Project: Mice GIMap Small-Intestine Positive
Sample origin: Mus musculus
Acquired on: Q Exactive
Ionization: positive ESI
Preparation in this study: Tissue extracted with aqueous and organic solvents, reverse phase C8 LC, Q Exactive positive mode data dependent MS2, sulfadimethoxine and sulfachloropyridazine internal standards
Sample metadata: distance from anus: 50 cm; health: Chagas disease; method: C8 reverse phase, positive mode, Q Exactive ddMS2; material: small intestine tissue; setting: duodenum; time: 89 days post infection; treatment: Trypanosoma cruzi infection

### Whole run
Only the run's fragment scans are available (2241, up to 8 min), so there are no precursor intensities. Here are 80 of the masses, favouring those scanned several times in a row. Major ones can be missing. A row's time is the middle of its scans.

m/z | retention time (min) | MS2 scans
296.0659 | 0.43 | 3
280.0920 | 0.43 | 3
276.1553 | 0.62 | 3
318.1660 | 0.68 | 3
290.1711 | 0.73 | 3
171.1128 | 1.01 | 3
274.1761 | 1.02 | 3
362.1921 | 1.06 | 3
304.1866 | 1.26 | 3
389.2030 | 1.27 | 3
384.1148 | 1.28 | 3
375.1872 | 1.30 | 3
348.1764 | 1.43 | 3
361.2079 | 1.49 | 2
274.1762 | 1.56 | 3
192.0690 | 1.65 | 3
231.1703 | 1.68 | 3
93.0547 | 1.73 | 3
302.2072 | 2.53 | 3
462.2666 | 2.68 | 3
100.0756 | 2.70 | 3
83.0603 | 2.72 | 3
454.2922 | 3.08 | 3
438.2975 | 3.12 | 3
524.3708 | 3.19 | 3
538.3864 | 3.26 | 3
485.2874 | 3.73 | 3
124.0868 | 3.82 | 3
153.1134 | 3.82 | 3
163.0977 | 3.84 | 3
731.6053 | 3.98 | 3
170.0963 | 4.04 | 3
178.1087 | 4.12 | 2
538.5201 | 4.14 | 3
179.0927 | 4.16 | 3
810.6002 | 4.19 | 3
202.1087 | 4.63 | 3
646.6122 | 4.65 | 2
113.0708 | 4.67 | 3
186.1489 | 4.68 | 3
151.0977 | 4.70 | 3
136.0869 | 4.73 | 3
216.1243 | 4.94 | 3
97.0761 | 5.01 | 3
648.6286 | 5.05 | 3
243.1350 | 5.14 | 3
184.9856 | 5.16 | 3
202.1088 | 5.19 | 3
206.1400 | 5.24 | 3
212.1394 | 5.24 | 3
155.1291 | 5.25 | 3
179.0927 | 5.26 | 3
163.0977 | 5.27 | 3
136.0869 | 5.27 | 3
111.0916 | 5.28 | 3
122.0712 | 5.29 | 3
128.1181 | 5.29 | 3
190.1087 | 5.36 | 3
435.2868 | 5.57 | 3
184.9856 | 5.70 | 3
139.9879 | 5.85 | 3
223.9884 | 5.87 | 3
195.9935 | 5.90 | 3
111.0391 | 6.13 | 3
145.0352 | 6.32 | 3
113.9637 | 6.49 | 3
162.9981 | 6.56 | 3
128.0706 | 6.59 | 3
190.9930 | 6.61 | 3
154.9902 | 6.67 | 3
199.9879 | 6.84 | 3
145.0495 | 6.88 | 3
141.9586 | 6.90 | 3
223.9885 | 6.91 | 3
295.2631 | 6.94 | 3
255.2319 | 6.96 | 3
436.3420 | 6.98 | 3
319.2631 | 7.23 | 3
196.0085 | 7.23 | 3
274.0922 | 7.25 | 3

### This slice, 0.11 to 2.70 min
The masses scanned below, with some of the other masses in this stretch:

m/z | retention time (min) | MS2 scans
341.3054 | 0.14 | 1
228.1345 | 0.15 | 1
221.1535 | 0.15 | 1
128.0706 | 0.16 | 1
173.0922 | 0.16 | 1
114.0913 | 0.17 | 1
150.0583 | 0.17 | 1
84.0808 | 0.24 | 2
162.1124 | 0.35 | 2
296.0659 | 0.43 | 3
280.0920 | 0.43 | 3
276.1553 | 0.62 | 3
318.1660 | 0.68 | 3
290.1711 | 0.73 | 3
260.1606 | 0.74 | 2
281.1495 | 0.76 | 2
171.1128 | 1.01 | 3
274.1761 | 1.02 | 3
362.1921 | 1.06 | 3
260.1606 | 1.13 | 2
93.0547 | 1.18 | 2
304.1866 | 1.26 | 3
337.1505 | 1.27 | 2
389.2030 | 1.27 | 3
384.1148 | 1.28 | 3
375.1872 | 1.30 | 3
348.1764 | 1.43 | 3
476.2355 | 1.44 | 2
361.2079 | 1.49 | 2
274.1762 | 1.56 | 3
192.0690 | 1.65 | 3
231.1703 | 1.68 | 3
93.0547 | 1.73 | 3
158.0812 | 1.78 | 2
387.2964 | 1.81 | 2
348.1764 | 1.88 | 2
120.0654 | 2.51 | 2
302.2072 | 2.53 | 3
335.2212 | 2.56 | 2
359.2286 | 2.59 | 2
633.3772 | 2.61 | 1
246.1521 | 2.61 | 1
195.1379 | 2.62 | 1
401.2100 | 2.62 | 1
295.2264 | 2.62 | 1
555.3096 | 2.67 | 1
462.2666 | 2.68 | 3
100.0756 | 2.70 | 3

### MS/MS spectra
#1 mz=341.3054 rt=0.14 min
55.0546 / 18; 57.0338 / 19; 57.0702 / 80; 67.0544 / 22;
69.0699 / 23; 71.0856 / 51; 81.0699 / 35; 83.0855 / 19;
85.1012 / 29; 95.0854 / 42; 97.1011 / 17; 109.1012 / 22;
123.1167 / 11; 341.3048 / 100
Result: The ion is C21H41O3+. Confidence 1.00. Class: Glycerolipids.
Peaks: 55.0546: C4H7+; 57.0338: C3H5O+; 57.0702: C4H9+; 67.0544: C5H7+; 69.0699: C5H9+; 71.0856: C5H11+; 81.0699: C6H9+; 83.0855: C6H11+; 85.1012: C6H13+; 95.0854: C7H11+; 97.1011: C7H13+; 109.1012: C8H13+; 123.1167: C9H15+; 341.3048: C21H41O3+ precursor

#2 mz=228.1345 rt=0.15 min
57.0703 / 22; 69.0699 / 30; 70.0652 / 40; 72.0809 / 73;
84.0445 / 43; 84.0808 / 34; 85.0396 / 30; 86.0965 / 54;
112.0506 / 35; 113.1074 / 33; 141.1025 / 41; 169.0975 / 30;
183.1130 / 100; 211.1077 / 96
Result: Ion formula probably C10H18N3O3+. Confidence 0.65.
Structure candidates for C10H17N3O3 [M+H]+, most likely first: CC(C)C1NC(=O)C(CCC(N)=O)NC1=O (in silico) (0.08); Cordycedipeptide A, CCC(C)C1NC(=O)C(CC(N)=O)NC1=O (0.07); CC(C)CC1NC(=O)C(CC(N)=O)NC1=O (0.05); none of these (0.80)
Peaks: 57.0703: C4H9+; 69.0699: C5H9+; 70.0652: C4H8N+; 72.0809: C4H10N+; 84.0445: C4H6NO+; 84.0808: C5H10N+; 85.0396: C3H5N2O+; 86.0965: C5H12N+; 112.0506: C4H6N3O+; 113.1074: C6H13N2+; 141.1025: C7H13N2O+ loss of C3H5NO2; 169.0975: C8H13N2O2+ loss of C2H5NO; 183.1130: C9H15N2O2+ loss of CH3NO; 211.1077: C10H15N2O3+ loss of NH3

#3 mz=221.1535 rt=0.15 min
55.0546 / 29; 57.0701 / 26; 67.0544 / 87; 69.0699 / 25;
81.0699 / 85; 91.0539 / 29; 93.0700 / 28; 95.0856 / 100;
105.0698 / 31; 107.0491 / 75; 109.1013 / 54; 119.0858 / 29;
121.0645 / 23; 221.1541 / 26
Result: The ion is C14H21O2+. Confidence 1.00.
Peaks: 55.0546: C4H7+; 57.0701: C4H9+; 67.0544: C5H7+; 69.0699: C5H9+; 81.0699: C6H9+; 91.0539: C7H7+; 93.0700: C7H9+; 95.0856: C7H11+; 105.0698: C8H9+; 107.0491: C7H7O+; 109.1013: C8H13+; 119.0858: C9H11+; 121.0645: C8H9O+; 221.1541: C14H21O2+ precursor

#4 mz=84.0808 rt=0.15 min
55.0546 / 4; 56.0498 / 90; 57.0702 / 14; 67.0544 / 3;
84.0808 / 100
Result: The ion is C5H10N+. Confidence 1.00.
Peaks: 55.0546: C4H7+ loss of CH3N; 56.0498: C3H6N+ loss of C2H4; 57.0702: C4H9+ loss of HCN; 84.0808: C5H10N+ precursor

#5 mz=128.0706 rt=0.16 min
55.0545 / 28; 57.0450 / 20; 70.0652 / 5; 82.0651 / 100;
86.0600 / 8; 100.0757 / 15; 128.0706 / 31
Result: The ion is C6H10NO2+. Confidence 1.00.
Peaks: 55.0545: C4H7+ loss of C2H3NO2; 70.0652: C4H8N+ loss of C2H2O2; 82.0651: C5H8N+ loss of CH2O2; 86.0600: C4H8NO+ loss of C2H2O; 100.0757: C5H10NO+ loss of CO; 128.0706: C6H10NO2+ precursor

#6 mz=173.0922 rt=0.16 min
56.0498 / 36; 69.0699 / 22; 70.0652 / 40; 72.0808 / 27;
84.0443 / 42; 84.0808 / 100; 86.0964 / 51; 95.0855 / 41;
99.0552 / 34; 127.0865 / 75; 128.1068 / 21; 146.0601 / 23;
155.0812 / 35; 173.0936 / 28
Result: The ion is C7H13N2O3+. Confidence 0.96.
Peaks: 56.0498: C3H6N+; 69.0699: C5H9+; 70.0652: C4H8N+; 72.0808: C4H10N+; 84.0443: C4H6NO+ loss of C3H7NO2; 84.0808: C5H10N+ loss of C2H3NO3; 86.0964: C5H12N+ loss of C2HNO3; 99.0552: C4H7N2O+ loss of C3H6O2; 127.0865: C6H11N2O+ loss of CH2O2; 155.0812: C7H11N2O2+ loss of H2O; 173.0936: C7H13N2O3+ precursor

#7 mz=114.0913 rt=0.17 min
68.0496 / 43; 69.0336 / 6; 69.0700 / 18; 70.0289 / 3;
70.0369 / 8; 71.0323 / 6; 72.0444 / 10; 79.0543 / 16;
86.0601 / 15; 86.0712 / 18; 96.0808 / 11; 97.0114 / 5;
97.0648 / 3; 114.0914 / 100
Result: The ion is C6H12NO+. Confidence 1.00.
Structure candidates for C6H11NO [M+H]+, most likely first: Caprolactam, OC1=NCCCCC1 (0.32); 2-imino-4-methylpentanal, CC(C)CC(=N)C=O (0.05); 2-iminohexanal, CCCCC(=N)C=O (0.05); none of these (0.58)
Peaks: 68.0496: C4H6N+ loss of C2H6O; 69.0336: C4H5O+ loss of C2H7N; 69.0700: C5H9+ loss of CH3NO; 70.0289: C3H4NO+ loss of C3H8; 72.0444: C3H6NO+ loss of C3H6; 79.0543: C6H7+ loss of H2O + NH3; 86.0601: C4H8NO+ loss of C2H4; 96.0808: C6H10N+ loss of H2O; 97.0648: C6H9O+ loss of NH3; 114.0914: C6H12NO+ precursor

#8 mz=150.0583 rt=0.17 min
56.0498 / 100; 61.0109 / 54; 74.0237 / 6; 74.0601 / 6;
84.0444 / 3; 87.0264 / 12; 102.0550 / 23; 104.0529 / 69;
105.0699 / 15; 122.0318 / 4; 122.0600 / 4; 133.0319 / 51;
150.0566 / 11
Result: Putatively Methionine (C5H11NO2S, [M+H]+): CSCCC(N)C(=O)O.
Peaks: 56.0498: C3H6N+ loss of C2H6O2S; 61.0109: C2H5S+ loss of C3H7NO2; 74.0237: C2H4NO2+ loss of C3H8S; 74.0601: C3H8NO+ loss of C2H4OS; 84.0444: C4H6NO+; 87.0264: C4H7S+ loss of CH5NO2; 102.0550: C4H8NO2+ loss of CH4S; 104.0529: C4H10NS+ loss of CH2O2; 133.0319: C5H9O2S+ loss of NH3; 150.0566: C5H12NO2S+ precursor

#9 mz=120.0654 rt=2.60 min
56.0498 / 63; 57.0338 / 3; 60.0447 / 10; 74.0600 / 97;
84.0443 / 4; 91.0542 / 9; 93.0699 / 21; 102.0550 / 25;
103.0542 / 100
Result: C4H10NO3+; most likely C4H9NO3 as [M+H]+. No structure assigned. Confidence 0.97. Class: Carboxylic acids and derivatives.
Structure candidates for C4H9NO3 [M+H]+, most likely first: threonine, CC(O)C(N)C(=O)O (0.44); O=C(O)CNCCO (0.07); none of these (0.49)
Peaks: 56.0498: C3H6N+ loss of CH2O2 + H2O; 60.0447: C2H6NO+ loss of C2H4O2; 74.0600: C3H8NO+ loss of CH2O2; 84.0443: C4H6NO+ loss of 2 H2O; 102.0550: C4H8NO2+ loss of H2O

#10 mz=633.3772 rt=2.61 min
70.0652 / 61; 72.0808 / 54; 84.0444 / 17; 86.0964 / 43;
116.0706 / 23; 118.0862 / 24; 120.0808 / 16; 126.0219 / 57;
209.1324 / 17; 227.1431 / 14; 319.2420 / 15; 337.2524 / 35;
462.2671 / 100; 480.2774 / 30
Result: Ion formula probably C31H57N2O9S+. Confidence 0.62.
Peaks: 70.0652: C4H8N+; 72.0808: C4H10N+; 84.0444: C4H6NO+; 86.0964: C5H12N+; 116.0706: C5H10NO2+; 118.0862: C5H12NO2+; 120.0808: C8H10N+; 126.0219: C2H8NO3S+; 227.1431: C16H19O+

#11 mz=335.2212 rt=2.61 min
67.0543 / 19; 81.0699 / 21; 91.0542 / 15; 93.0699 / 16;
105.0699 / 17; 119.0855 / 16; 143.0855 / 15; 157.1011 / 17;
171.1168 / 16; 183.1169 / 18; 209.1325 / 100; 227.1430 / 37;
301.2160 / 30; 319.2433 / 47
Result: Small ions: 171.1168 C13H15+, 157.1011 C12H13+, 143.0855 C11H11+, 119.0855 C9H11+, 105.0699 C8H9+, 93.0699 C7H9+, 91.0542 C7H7+, 81.0699 C6H9+, 67.0543 C5H7+. Possible markers: 91.0542 (benzyl or tropylium).

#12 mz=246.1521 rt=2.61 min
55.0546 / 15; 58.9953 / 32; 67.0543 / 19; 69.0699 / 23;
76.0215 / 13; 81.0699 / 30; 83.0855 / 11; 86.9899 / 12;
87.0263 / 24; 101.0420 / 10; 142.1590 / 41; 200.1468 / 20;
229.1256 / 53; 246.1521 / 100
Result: Likely 2-octyl-1,3-thiazolidine-4-carboxylic acid, CCCCCCCCC1NC(C(=O)O)CS1 (C12H23NO2S, [M+H]+). Confidence 0.73.
Structure candidates for C12H23NO2S [M+H]+, most likely first: 2-octyl-1,3-thiazolidine-4-carboxylic acid, CCCCCCCCC1NC(C(=O)O)CS1 (0.73); none of these (0.27)
Peaks: 55.0546: C4H7+; 58.9953: C2H3S+; 67.0543: C5H7+; 69.0699: C5H9+; 76.0215: C2H6NS+; 81.0699: C6H9+; 83.0855: C6H11+; 86.9899: C3H3OS+; 87.0263: C4H7S+; 101.0420: C5H9S+; 142.1590: C9H20N+; 200.1468: C11H22NS+ loss of CH2O2; 229.1256: C12H21O2S+ loss of NH3; 246.1521: C12H24NO2S+ precursor

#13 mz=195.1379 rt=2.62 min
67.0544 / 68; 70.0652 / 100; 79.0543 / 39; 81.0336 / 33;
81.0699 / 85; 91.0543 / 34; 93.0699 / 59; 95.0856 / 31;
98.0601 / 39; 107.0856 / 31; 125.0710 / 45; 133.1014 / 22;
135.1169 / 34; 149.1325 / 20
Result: Precursor loses CH2O2 to 149.1325, C2H4O2 to 135.1169. Small ions: 149.1325 C11H17+, 135.1169 C10H15+, 133.1014 C10H13+, 125.0710 C6H9N2O+, 107.0856 C8H11+, 95.0856 C7H11+, 93.0699 C7H9+, 91.0543 C7H7+, 81.0699 C6H9+, 81.0336 C5H5O+, 79.0543 C6H7+, 67.0544 C5H7+. Possible markers: 91.0543 (benzyl or tropylium).

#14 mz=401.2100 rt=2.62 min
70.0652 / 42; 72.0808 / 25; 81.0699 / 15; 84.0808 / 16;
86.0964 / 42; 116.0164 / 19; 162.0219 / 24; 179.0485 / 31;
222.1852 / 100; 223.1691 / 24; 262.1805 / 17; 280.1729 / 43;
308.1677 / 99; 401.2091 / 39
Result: C19H33N2O5S+; most likely C19H32N2O5S as [M+H]+. No structure assigned. A better scan would help confirm this. Confidence 0.75.
Peaks: 70.0652: C4H8N+; 72.0808: C4H10N+; 81.0699: C6H9+; 84.0808: C5H10N+; 86.0964: C5H12N+; 116.0164: C4H6NOS+; 162.0219: C5H8NO3S+; 222.1852: C14H24NO+; 223.1691: C14H23O2+; 262.1805: C16H24NO2+; 280.1729: C16H26NOS+; 308.1677: C17H26NO2S+ loss of C2H7NO3; 401.2091: C19H33N2O5S+ precursor

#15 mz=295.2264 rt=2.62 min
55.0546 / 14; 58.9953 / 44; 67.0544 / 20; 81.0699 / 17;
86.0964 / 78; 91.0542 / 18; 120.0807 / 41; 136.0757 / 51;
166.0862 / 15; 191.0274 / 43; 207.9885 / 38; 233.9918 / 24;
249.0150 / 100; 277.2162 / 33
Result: Precursor loses H2O to 277.2162. Small ions: 91.0542 C7H7+, 86.0964 C5H12N+, 81.0699 C6H9+, 67.0544 C5H7+, 55.0546 C4H7+. Possible markers: 91.0542 (benzyl or tropylium), 86.0964 (leucine or isoleucine immonium).

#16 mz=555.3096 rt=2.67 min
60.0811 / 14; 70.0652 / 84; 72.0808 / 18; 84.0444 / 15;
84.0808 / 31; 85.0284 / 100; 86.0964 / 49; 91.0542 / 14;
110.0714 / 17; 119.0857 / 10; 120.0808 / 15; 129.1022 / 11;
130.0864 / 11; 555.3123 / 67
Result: Tentative formulas, best first: C28H47N2O7S+, score 0.41. Small ions: 130.0864 C6H12NO2+, 129.1022 C6H13N2O+, 120.0808 C8H10N+, 119.0857 C9H11+, 110.0714 C5H8N3+, 91.0542 C7H7+, 86.0964 C5H12N+, 85.0284 C4H5O2+, 84.0808 C5H10N+, 84.0444 C4H6NO+, 72.0808 C4H10N+, 70.0652 C4H8N+, 60.0811 C3H10N+. Possible markers: 110.0714 (histidine immonium), 86.0964 (leucine or isoleucine immonium), 85.0284 (the acylcarnitine marker).

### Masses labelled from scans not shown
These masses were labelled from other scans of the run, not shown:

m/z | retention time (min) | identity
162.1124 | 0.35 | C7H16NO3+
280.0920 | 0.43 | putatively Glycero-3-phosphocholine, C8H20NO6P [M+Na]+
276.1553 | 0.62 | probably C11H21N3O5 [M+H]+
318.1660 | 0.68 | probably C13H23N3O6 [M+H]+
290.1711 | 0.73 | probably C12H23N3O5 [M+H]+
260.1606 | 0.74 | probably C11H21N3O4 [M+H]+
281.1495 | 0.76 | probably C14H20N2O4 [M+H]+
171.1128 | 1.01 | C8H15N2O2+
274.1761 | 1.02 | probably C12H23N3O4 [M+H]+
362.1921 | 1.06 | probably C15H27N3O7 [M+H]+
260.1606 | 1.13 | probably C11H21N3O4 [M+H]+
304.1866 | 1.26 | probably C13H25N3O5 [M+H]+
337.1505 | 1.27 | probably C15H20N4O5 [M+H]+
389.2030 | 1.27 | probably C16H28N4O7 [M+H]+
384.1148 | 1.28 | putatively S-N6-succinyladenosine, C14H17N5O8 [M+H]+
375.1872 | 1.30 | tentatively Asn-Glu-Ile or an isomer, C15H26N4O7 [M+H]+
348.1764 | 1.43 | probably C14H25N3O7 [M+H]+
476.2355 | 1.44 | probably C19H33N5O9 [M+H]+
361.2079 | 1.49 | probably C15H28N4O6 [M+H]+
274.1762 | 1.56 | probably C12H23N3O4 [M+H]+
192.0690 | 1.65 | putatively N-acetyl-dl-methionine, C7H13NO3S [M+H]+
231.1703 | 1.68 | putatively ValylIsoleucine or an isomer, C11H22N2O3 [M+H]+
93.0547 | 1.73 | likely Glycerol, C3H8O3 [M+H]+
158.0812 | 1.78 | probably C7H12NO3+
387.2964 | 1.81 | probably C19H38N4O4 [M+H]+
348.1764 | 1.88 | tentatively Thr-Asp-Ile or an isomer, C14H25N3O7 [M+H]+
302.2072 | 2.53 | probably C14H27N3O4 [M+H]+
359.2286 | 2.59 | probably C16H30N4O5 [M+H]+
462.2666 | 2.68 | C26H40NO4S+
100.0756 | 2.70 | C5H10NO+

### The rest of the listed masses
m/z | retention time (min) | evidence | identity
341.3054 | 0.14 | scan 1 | C21H41O3+
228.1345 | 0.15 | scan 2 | tentatively C10H18N3O3+
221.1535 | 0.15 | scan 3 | C14H21O2+
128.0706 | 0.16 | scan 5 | C6H10NO2+
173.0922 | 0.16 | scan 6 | C7H13N2O3+
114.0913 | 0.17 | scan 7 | C6H12NO+
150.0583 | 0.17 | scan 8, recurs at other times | putatively Methionine, C5H11NO2S [M+H]+ (perhaps background, or a peak's tail)
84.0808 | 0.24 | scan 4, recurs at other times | C5H10N+ (perhaps background, or a peak's tail)
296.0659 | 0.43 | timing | probably [M+K]+ of the molecule that gives 280.0920 (putatively Glycero-3-phosphocholine)
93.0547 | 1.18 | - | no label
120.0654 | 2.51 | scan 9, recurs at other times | probably C4H9NO3 [M+H]+ (perhaps background, or a peak's tail)
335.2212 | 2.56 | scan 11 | no label
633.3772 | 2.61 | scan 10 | tentatively C31H57N2O9S+
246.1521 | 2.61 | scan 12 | likely 2-octyl-1,3-thiazolidine-4-carboxylic acid, C12H23NO2S [M+H]+
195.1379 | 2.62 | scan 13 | no label
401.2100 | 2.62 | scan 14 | probably C19H32N2O5S [M+H]+
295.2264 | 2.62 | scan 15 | no label
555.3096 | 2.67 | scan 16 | no label

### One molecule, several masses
- At 0.43 min, 2 masses probably come from one molecule, putatively Glycero-3-phosphocholine (C8H20NO6P): 280.0920 [M+Na]+ and 296.0659 [M+K]+.